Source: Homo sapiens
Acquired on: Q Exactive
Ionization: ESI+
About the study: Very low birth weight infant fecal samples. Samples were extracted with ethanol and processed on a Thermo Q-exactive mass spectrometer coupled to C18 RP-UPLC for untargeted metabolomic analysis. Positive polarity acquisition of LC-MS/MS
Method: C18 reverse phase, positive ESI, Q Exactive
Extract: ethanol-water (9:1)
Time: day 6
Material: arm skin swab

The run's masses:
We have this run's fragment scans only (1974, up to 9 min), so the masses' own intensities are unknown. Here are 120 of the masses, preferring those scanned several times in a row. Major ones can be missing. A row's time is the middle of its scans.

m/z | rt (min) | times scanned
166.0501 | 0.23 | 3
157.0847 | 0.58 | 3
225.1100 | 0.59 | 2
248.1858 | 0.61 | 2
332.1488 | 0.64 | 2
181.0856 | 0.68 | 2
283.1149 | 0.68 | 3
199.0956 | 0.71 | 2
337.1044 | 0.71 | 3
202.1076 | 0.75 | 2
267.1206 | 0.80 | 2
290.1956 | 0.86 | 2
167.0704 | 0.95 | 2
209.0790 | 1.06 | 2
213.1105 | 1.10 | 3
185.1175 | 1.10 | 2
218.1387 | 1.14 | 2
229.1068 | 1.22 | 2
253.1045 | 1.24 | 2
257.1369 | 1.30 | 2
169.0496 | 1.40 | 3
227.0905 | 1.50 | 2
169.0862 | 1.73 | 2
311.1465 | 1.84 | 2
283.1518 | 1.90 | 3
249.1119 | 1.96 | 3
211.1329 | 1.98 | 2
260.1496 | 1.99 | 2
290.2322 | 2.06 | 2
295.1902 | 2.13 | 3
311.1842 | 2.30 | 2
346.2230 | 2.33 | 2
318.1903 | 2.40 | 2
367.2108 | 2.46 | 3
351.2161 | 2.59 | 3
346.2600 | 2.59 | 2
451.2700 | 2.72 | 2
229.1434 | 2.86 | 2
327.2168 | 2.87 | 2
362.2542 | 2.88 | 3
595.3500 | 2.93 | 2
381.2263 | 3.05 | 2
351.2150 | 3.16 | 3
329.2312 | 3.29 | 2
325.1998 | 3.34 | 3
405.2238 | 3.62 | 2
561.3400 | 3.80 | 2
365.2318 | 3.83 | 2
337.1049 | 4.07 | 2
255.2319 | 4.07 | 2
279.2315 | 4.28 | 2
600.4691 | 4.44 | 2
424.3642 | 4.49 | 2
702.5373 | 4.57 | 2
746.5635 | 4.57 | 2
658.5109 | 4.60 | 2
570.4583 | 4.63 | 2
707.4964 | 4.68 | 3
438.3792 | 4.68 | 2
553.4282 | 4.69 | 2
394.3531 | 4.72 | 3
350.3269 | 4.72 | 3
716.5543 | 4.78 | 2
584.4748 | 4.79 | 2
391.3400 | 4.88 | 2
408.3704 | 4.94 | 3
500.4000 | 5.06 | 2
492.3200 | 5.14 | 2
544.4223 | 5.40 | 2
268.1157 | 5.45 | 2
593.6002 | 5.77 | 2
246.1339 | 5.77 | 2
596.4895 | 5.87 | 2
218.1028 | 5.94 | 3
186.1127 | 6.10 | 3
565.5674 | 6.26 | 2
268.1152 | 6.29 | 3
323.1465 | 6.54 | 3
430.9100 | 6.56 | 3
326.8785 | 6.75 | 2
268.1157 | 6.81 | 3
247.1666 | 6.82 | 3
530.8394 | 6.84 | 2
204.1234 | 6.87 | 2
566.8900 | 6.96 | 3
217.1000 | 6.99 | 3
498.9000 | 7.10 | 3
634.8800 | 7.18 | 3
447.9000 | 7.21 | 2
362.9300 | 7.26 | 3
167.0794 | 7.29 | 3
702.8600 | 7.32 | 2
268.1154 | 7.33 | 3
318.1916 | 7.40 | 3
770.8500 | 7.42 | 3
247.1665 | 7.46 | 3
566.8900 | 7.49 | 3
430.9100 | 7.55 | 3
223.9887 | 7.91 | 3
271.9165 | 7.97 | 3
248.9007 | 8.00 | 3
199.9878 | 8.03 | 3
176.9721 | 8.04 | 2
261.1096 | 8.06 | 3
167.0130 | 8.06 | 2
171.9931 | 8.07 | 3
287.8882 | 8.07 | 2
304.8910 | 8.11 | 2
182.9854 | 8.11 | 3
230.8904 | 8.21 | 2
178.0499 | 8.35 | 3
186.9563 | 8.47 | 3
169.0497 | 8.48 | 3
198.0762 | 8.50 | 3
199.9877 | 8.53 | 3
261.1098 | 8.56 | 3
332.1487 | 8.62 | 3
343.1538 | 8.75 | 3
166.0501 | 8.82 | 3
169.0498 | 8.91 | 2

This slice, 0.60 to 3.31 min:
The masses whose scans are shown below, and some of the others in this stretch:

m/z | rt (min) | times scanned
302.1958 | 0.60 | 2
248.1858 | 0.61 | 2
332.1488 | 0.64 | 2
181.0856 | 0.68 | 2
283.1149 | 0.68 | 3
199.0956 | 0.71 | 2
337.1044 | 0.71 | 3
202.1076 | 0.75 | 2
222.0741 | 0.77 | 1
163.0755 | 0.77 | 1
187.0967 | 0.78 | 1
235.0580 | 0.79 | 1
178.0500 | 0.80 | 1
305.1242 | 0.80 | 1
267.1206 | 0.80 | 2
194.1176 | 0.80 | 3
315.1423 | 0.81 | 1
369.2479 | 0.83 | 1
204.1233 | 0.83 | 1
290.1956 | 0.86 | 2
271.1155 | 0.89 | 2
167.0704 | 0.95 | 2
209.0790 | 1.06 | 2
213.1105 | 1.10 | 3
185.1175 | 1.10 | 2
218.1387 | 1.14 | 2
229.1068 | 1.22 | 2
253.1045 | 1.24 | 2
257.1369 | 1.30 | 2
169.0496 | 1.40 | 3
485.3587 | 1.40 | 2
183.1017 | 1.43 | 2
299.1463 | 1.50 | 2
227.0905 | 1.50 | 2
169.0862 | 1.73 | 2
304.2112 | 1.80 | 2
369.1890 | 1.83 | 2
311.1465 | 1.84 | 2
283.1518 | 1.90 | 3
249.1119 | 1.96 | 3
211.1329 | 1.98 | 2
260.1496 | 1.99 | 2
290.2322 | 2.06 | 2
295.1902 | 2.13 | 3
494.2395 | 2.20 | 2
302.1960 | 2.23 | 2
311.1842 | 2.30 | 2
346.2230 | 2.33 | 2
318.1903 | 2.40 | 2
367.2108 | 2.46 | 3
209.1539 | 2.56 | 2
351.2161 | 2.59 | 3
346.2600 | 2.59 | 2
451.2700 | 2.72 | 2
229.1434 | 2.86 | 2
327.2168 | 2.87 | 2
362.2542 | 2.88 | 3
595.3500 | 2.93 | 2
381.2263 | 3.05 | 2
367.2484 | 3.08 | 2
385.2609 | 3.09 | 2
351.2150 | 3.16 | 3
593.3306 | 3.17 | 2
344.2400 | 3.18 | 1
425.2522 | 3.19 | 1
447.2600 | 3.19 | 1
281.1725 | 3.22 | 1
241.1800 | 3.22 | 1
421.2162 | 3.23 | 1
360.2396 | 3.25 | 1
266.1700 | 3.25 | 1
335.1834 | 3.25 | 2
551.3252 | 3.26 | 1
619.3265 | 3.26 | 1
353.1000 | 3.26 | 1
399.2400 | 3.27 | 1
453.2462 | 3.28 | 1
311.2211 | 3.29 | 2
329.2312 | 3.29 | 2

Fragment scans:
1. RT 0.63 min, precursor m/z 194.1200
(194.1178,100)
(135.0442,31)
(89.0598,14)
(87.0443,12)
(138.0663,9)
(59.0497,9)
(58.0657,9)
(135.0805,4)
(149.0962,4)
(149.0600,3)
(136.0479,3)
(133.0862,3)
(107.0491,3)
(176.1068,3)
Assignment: Likely formula C11H15NO2 ([M+H]+, ion C11H16NO2+). Estimated probability 0.86.
Peak formulas, by exact mass: 58.0657 = C3H8N+ | 59.0497 = C3H7O+ | 87.0443 = C4H7O2+ | 107.0491 = C7H7O+ | 135.0442 = C8H7O2+ | 135.0805 = C9H11O+ | 149.0600 = C9H9O2+ | 149.0962 = C10H13O+ | 176.1068 = C11H14NO+ | 194.1178 = precursor

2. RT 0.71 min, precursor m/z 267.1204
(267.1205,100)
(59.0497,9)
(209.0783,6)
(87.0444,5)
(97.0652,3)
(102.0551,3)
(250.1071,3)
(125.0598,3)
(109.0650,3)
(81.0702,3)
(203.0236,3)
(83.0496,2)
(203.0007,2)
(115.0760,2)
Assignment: Small ions: 115.0760 C6H11O2+, 102.0551 C4H8NO2+, 97.0652 C6H9O+, 87.0444 C4H7O2+, 83.0496 C5H7O+, 81.0702 C6H9+, 59.0497 C3H7O+.

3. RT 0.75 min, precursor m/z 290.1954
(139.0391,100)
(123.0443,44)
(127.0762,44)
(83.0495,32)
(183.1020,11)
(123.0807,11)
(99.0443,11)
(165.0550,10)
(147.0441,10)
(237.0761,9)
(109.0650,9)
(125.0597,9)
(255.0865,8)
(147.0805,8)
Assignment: Ion formula probably C14H28NO5+. This scan alone may not settle the call. Estimated probability 0.74.
Peak formulas, by exact mass: 83.0495 = C5H7O+ | 99.0443 = C5H7O2+ | 109.0650 = C7H9O+ | 123.0443 = C7H7O2+ | 125.0597 = C7H9O2+ | 127.0762 = C7H11O2+ | 139.0391 = C7H7O3+ | 147.0441 = C9H7O2+ | 147.0805 = C10H11O+

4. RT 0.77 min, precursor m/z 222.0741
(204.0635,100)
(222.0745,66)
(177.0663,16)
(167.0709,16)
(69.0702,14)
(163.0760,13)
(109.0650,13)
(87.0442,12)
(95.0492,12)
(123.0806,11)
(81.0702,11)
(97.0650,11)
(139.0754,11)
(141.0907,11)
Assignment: Likely formula C9H13NO4 ([M+Na]+, ion C9H13NNaO4+). This scan alone may not settle the call. Estimated probability 0.73.
Peak formulas, by exact mass: 69.0702 = C5H9+ | 81.0702 = C6H9+ | 87.0442 = C4H7O2+ | 95.0492 = C6H7O+ | 97.0650 = C6H9O+ | 109.0650 = C7H9O+ | 139.0754 = C8H11O2+ | 141.0907 = C8H13O2+ | 167.0709 = C9H11O3+ | 204.0635 = C9H11NNaO3+ | 222.0745 = precursor

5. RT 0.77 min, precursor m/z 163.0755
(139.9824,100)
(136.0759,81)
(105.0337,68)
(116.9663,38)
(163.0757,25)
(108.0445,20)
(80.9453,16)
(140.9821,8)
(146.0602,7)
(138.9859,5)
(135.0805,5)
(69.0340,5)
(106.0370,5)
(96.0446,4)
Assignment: Composition C10H11O2+; not identified further. May be an in-source fragment. Much of the strong signal is not assigned to this ion.

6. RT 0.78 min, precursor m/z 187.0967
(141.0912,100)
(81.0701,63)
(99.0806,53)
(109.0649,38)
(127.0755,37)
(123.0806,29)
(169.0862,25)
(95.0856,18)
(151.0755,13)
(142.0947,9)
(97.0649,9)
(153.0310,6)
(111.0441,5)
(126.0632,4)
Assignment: Composition C9H15O4+; not identified further. Estimated probability 1.00.
Peak formulas, by exact mass: 81.0701 = C6H9+ | 95.0856 = C7H11+ | 97.0649 = C6H9O+ | 99.0806 = C6H11O+ | 109.0649 = C7H9O+ | 111.0441 = C6H7O2+ | 127.0755 = C7H11O2+ | 141.0912 = C8H13O2+ | 151.0755 = C9H11O2+ | 169.0862 = C9H13O3+

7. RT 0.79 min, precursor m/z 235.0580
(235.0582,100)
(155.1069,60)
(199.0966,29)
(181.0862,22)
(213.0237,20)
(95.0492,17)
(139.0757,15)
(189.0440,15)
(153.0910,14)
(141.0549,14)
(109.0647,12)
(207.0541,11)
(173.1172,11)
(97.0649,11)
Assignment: Composition C10H12NaO5+; not identified further. This ion alone may not settle the call.

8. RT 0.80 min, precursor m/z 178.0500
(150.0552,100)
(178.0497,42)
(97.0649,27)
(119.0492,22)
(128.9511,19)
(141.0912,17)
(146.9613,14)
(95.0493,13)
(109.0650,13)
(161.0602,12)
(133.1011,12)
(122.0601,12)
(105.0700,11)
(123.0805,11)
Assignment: Likely formula C9H7NO3 ([M+H]+, ion C9H8NO3+).

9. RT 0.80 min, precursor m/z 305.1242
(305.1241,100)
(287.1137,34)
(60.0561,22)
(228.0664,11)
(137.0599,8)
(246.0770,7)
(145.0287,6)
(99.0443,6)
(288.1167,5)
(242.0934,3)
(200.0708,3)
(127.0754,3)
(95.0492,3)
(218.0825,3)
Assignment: Formula candidates: C14H17N4O4+ 0.76. Top candidate: [M+H]+ of C14H16N4O4. Assuming C14H17N4O4+: fragment formulas: 287.1137 C14H15N4O3+, 246.0770 C13H12NO4+, 242.0934 C13H12N3O2+, 228.0664 C13H10NO3+, 218.0825 C12H12NO3+, 200.0708 C12H10NO2+, 145.0287 C9H5O2+, 137.0599 C8H9O2+, 127.0754 C7H11O2+, 99.0443 C5H7O2+, 95.0492 C6H7O+. Mass differences fit H2O to 287.1137.

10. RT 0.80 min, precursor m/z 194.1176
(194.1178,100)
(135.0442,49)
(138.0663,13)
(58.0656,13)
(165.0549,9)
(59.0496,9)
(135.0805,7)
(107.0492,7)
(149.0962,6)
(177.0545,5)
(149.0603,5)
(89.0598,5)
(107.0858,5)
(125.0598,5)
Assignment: Likely formula C11H15NO2 ([M+H]+, ion C11H16NO2+). Estimated probability 0.77.
Peak formulas, by exact mass: 58.0656 = C3H8N+ | 59.0496 = C3H7O+ | 107.0492 = C7H7O+ | 107.0858 = C8H11+ | 125.0598 = C7H9O2+ | 135.0442 = C8H7O2+ | 135.0805 = C9H11O+ | 149.0603 = C9H9O2+ | 149.0962 = C10H13O+ | 194.1178 = precursor

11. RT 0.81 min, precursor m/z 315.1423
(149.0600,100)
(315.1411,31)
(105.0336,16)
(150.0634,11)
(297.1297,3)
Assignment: Formula candidates: C13H24NaO7+ 0.11; C19H23O2S+ 0.09.

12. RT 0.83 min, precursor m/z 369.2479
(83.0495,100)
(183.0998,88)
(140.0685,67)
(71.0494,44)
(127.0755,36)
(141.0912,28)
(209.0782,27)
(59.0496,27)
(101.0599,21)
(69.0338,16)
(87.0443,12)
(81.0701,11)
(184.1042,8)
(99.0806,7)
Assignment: Small ions: 87.0443 C4H7O2+, 81.0701 C6H9+, 59.0496 C3H7O+.

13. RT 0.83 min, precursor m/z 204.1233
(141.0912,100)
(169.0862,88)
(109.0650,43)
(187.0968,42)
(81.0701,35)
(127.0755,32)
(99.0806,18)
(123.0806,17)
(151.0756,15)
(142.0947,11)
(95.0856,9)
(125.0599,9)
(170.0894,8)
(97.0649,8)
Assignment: Likely formula C9H14O4 ([M+NH4]+, ion C9H18NO4+). Estimated probability 0.91.
Peak formulas, by exact mass: 81.0701 = C6H9+ | 95.0856 = C7H11+ | 97.0649 = C6H9O+ | 99.0806 = C6H11O+ | 109.0650 = C7H9O+ | 125.0599 = C7H9O2+ | 127.0755 = C7H11O2+ | 141.0912 = C8H13O2+ | 151.0756 = C9H11O2+ | 169.0862 = C9H13O3+ | 187.0968 = C9H15O4+

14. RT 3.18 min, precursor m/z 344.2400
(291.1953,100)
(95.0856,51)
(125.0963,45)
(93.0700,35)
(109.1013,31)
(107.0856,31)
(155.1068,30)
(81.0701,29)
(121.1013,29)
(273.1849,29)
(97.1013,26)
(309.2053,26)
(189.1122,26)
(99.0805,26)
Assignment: Small ions: 109.1013 C8H13+, 107.0856 C8H11+, 97.1013 C7H13+, 95.0856 C7H11+, 93.0700 C7H9+, 81.0701 C6H9+.

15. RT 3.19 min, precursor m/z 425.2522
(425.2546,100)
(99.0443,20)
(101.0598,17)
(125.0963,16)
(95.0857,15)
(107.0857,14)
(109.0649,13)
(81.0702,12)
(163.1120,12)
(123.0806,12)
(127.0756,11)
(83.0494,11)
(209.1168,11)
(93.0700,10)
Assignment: Likely formula C21H38O7 ([M+Na]+, ion C21H38NaO7+). This scan alone may not settle the call. Estimated probability 0.71.
Peak formulas, by exact mass: 81.0702 = C6H9+ | 83.0494 = C5H7O+ | 93.0700 = C7H9+ | 95.0857 = C7H11+ | 99.0443 = C5H7O2+ | 101.0598 = C5H9O2+ | 107.0857 = C8H11+ | 109.0649 = C7H9O+ | 127.0756 = C7H11O2+ | 163.1120 = C11H15O+ | 209.1168 = C12H17O3+ | 425.2546 = precursor

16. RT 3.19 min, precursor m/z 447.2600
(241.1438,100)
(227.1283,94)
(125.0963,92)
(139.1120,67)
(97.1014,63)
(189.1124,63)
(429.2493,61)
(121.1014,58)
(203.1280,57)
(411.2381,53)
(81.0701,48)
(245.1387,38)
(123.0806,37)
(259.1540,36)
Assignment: Ion formula probably C22H39O9+.
Peak formulas, by exact mass: 81.0701 = C6H9+ | 97.1014 = C7H13+ | 139.1120 = C9H15O+ | 189.1124 = C9H17O4+ | 203.1280 = C10H19O4+ | 227.1283 = C12H19O4+ | 241.1438 = C13H21O4+ | 245.1387 = C12H21O5+ | 259.1540 = C13H23O5+ | 411.2381 = C22H35O7+ | 429.2493 = C22H37O8+

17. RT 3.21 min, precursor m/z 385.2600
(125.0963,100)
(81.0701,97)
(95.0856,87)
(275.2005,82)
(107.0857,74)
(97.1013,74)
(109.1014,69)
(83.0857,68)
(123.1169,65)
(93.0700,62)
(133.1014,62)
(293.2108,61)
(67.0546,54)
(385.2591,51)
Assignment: Ion formula probably C21H37O6+. This ion alone may not settle the call. Estimated probability 0.87.
Peak formulas, by exact mass: 67.0546 = C5H7+ | 81.0701 = C6H9+ | 83.0857 = C6H11+ | 93.0700 = C7H9+ | 95.0856 = C7H11+ | 97.1013 = C7H13+ | 107.0857 = C8H11+ | 109.1014 = C8H13+ | 123.1169 = C9H15+ | 133.1014 = C10H13+ | 275.2005 = C18H27O2+ | 293.2108 = C18H29O3+ | 385.2591 = precursor

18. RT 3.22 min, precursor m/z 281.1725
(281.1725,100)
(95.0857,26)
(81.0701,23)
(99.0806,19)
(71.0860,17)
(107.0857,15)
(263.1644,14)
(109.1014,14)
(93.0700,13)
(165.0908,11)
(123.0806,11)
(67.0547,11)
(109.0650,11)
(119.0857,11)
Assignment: Likely formula C14H26O4 ([M+Na]+, ion C14H26NaO4+). This scan alone may not settle the call. Estimated probability 0.70.
Peak formulas, by exact mass: 67.0547 = C5H7+ | 71.0860 = C5H11+ | 81.0701 = C6H9+ | 93.0700 = C7H9+ | 95.0857 = C7H11+ | 99.0806 = C6H11O+ | 107.0857 = C8H11+ | 109.0650 = C7H9O+ | 109.1014 = C8H13+ | 119.0857 = C9H11+ | 281.1725 = precursor
Chance of each structure for C14H26O4 [M+Na]+: Tetradecanedioic acid, O=C(O)CCCCCCCCCCCCC(=O)O (14%) | not listed (86%)

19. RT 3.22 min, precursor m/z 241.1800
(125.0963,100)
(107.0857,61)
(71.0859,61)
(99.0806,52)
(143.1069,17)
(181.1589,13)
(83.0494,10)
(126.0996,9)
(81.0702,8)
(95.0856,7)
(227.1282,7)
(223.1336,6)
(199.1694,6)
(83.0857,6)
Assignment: Comes out with scan 18, and the two masses fit one molecule, C14H26O4, as [M+Na]+ there and [M+H-H2O]+ here. The ion is then C14H25O3+.
Peak formulas, by exact mass: 71.0859 = C5H11+ | 81.0702 = C6H9+ | 83.0494 = C5H7O+ | 83.0857 = C6H11+ | 95.0856 = C7H11+ | 99.0806 = C6H11O+ | 107.0857 = C8H11+ | 143.1069 = C8H15O2+ | 181.1589 = C12H21O+ | 199.1694 = C12H23O2+

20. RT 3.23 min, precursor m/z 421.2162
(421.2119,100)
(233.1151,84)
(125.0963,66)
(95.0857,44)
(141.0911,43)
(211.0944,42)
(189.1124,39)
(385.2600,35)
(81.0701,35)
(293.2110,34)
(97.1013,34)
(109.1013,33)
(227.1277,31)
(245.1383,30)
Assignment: Small ions: 109.1013 C8H13+, 97.1013 C7H13+, 95.0857 C7H11+, 81.0701 C6H9+.

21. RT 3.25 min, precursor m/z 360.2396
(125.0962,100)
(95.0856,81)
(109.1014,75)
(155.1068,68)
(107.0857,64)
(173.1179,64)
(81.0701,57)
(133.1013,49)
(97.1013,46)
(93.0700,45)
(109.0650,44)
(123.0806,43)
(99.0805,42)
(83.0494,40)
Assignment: Likely formula C18H30O6 ([M+NH4]+, ion C18H34NO6+). Estimated probability 0.81.
Peak formulas, by exact mass: 81.0701 = C6H9+ | 83.0494 = C5H7O+ | 93.0700 = C7H9+ | 95.0856 = C7H11+ | 97.1013 = C7H13+ | 99.0805 = C6H11O+ | 107.0857 = C8H11+ | 109.0650 = C7H9O+ | 109.1014 = C8H13+ | 133.1013 = C10H13+ | 155.1068 = C9H15O2+ | 173.1179 = C9H17O3+

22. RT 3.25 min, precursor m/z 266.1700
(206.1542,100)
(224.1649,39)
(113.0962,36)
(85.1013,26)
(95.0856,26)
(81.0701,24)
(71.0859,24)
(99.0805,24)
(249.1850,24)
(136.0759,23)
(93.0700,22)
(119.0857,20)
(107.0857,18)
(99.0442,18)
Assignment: Small ions: 119.0857 C9H11+, 107.0857 C8H11+, 95.0856 C7H11+, 93.0700 C7H9+, 85.1013 C6H13+, 81.0701 C6H9+, 71.0859 C5H11+.

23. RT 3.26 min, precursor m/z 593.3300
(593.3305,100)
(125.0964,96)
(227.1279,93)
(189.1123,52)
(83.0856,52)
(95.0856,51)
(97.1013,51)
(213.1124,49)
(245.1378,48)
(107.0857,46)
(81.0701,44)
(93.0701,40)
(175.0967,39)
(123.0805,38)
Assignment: Ion formula probably C32H49O10+. This ion alone may not settle the call. Estimated probability 0.71.
Peak formulas, by exact mass: 81.0701 = C6H9+ | 83.0856 = C6H11+ | 93.0701 = C7H9+ | 95.0856 = C7H11+ | 97.1013 = C7H13+ | 107.0857 = C8H11+ | 175.0967 = C8H15O4+ | 189.1123 = C9H17O4+ | 213.1124 = C11H17O4+ | 227.1279 = C12H19O4+ | 245.1378 = C12H21O5+ | 593.3305 = precursor

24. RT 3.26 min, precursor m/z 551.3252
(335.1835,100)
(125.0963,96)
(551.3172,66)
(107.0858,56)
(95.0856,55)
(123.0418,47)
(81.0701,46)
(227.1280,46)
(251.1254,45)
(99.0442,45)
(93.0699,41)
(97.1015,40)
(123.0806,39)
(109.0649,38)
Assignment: Small ions: 107.0858 C8H11+, 97.1015 C7H13+, 95.0856 C7H11+, 93.0699 C7H9+, 81.0701 C6H9+.

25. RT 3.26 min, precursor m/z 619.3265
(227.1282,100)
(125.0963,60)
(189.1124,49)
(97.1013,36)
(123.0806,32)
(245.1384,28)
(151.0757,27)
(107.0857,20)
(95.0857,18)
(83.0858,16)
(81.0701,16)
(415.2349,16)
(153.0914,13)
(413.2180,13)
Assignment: Ion formula probably C32H47N2O10+. The call may need more than this one scan. Estimated probability 0.57.
Peak formulas, by exact mass: 81.0701 = C6H9+ | 83.0858 = C6H11+ | 95.0857 = C7H11+ | 97.1013 = C7H13+ | 107.0857 = C8H11+ | 151.0757 = C9H11O2+ | 153.0914 = C9H13O2+ | 189.1124 = C9H17O4+ | 227.1282 = C12H19O4+ | 245.1384 = C12H21O5+ | 413.2180 = C21H33O8+ | 415.2349 = C21H35O8+
Chance of each structure for C16H23NO5 [2M+H]+: COC(=O)C1(C(O)C2C=CCCC2)NC(=O)C2CCOC21C (27%) | CN1C(=O)C(CCO)C2(C)OC(=O)C12C(O)C1C=CCCC1 (3%) | not listed (70%)

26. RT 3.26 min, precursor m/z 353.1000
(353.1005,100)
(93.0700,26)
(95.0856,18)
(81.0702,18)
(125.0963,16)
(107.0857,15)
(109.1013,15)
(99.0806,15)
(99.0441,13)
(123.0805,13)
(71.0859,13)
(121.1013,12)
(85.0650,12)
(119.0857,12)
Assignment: Likely formula C18H18O6 ([M+Na]+, ion C18H18NaO6+). This scan alone may not settle the call. Estimated probability 0.71.
Peak formulas, by exact mass: 71.0859 = C5H11+ | 81.0702 = C6H9+ | 85.0650 = C5H9O+ | 93.0700 = C7H9+ | 95.0856 = C7H11+ | 99.0441 = C5H7O2+ | 99.0806 = C6H11O+ | 107.0857 = C8H11+ | 109.1013 = C8H13+ | 119.0857 = C9H11+ | 353.1005 = precursor

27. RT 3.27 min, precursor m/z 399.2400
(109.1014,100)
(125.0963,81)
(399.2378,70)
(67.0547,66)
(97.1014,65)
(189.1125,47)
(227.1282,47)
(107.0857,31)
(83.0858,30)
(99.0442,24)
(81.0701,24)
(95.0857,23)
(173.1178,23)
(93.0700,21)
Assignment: Ion formula probably C21H35O7+. This scan alone may not settle the call. Estimated probability 0.75.
Peak formulas, by exact mass: 67.0547 = C5H7+ | 81.0701 = C6H9+ | 83.0858 = C6H11+ | 93.0700 = C7H9+ | 95.0857 = C7H11+ | 97.1014 = C7H13+ | 99.0442 = C5H7O2+ | 107.0857 = C8H11+ | 109.1014 = C8H13+ | 173.1178 = C9H17O3+ | 189.1125 = C9H17O4+ | 227.1282 = C12H19O4+ | 399.2378 = precursor

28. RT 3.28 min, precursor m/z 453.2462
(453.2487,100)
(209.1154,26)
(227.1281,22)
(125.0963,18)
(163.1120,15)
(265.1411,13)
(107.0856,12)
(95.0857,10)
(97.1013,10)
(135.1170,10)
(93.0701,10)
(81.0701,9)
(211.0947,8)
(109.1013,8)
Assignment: Ion formula probably C24H37O8+. This ion alone may not settle the call. Estimated probability 0.84.
Peak formulas, by exact mass: 81.0701 = C6H9+ | 93.0701 = C7H9+ | 95.0857 = C7H11+ | 97.1013 = C7H13+ | 107.0856 = C8H11+ | 109.1013 = C8H13+ | 135.1170 = C10H15+ | 163.1120 = C11H15O+ | 227.1281 = C12H19O4+ | 453.2487 = precursor

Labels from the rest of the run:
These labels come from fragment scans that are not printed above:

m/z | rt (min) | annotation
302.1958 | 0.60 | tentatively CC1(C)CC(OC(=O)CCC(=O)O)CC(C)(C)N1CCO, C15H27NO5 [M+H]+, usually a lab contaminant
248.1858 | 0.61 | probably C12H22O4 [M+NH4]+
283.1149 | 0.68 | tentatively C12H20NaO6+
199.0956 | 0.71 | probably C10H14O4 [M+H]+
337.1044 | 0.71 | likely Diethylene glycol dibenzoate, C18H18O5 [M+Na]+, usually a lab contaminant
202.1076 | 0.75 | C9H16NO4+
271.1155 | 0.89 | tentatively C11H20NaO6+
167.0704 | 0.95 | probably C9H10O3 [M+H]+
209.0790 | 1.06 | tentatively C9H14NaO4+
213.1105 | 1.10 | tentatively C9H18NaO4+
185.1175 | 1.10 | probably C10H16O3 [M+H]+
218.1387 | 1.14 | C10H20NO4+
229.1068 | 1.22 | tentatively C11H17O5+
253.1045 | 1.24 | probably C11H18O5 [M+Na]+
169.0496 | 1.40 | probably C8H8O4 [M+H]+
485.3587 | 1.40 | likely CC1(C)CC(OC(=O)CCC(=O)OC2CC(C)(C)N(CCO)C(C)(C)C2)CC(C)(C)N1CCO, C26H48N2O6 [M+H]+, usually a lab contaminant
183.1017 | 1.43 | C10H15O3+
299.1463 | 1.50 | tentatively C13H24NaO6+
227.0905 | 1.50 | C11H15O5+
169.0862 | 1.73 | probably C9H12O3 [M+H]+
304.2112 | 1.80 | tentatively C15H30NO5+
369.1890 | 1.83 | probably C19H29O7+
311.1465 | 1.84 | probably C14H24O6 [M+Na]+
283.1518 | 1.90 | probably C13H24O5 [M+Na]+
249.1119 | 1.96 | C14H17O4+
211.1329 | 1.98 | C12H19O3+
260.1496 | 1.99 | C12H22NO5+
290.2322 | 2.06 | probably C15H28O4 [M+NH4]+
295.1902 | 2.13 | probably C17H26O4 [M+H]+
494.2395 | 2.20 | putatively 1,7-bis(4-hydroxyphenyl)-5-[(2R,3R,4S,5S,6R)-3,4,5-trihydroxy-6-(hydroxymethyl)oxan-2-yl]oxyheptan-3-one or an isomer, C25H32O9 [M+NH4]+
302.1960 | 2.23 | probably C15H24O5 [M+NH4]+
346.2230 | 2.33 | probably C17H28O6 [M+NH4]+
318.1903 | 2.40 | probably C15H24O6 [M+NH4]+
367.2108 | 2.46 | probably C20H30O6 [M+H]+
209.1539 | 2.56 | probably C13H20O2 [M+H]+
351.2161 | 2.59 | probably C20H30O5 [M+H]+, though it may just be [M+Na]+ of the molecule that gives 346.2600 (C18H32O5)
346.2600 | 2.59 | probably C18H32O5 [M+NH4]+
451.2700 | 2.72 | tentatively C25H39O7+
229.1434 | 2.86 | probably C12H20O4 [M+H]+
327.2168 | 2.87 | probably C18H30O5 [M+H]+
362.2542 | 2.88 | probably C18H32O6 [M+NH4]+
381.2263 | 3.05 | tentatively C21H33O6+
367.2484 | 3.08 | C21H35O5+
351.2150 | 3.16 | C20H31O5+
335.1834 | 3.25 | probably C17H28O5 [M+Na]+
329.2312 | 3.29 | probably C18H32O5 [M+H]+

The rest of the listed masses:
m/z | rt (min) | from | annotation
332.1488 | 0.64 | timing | probably [M+NH4]+ of the molecule that gives 337.1044 (likely Diethylene glycol dibenzoate), usually a lab contaminant
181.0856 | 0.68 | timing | probably [M+H-H2O]+ of the molecule that gives 199.0956 (C10H14O4)
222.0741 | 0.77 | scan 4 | probably C9H13NO4 [M+Na]+
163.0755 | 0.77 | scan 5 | probably C10H11O2+ (the spectrum may be mixed)
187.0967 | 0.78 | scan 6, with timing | probably [M+H]+ of the molecule that gives 204.1233 (C9H14O4)
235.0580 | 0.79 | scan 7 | probably C10H12NaO5+
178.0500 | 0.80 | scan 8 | probably C9H7NO3 [M+H]+
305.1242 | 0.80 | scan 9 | unassigned
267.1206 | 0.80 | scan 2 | unassigned
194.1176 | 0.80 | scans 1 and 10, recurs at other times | probably C11H15NO2 [M+H]+ (perhaps background, or a peak's tail)
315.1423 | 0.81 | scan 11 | unassigned
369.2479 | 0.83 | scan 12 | unassigned
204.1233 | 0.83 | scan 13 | probably C9H14O4 [M+NH4]+
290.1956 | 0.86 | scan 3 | tentatively C14H28NO5+
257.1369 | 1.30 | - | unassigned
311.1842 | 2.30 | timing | probably [M+H-H2O]+ of the molecule that gives 346.2230 (C17H28O6)
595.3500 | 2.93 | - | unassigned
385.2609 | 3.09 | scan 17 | tentatively C21H37O6+
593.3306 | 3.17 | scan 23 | tentatively C32H49O10+
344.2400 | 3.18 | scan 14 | unassigned
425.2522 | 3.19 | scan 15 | probably C21H38O7 [M+Na]+
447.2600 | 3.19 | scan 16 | tentatively C22H39O9+
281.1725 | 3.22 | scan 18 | probably C14H26O4 [M+Na]+
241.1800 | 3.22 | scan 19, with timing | probably [M+H-H2O]+ of the molecule that gives 281.1725 (C14H26O4)
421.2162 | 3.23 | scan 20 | unassigned
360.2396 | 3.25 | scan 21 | probably C18H30O6 [M+NH4]+
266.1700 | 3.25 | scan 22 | unassigned
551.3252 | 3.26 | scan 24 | unassigned
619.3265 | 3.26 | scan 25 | tentatively C32H47N2O10+
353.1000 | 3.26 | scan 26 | probably C18H18O6 [M+Na]+
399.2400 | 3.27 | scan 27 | tentatively C21H35O7+
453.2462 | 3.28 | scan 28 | tentatively C24H37O8+
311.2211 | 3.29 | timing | probably [M+H-H2O]+ of the molecule that gives 329.2312 (C18H32O5)

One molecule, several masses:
- At 0.71 min, 2 masses probably come from one molecule, C10H14O4: 199.0956 [M+H]+ and 181.0856 [M+H-H2O]+.
- At 0.71 min, 2 masses probably come from one molecule, likely Diethylene glycol dibenzoate (C18H18O5), usually a lab contaminant: 337.1044 [M+Na]+ and 332.1488 [M+NH4]+.
- At 0.83 min, 2 masses probably come from one molecule, C9H14O4: 204.1233 [M+NH4]+ and 187.0967 [M+H]+.
- At 2.33 min, 2 masses probably come from one molecule, C17H28O6: 346.2230 [M+NH4]+ and 311.1842 [M+H-H2O]+.
- At 3.22 min, 2 masses probably come from one molecule, C14H26O4: 281.1725 [M+Na]+ and 241.1800 [M+H-H2O]+.
- At 3.29 min, 2 masses probably come from one molecule, C18H32O5: 329.2312 [M+H]+ and 311.2211 [M+H-H2O]+.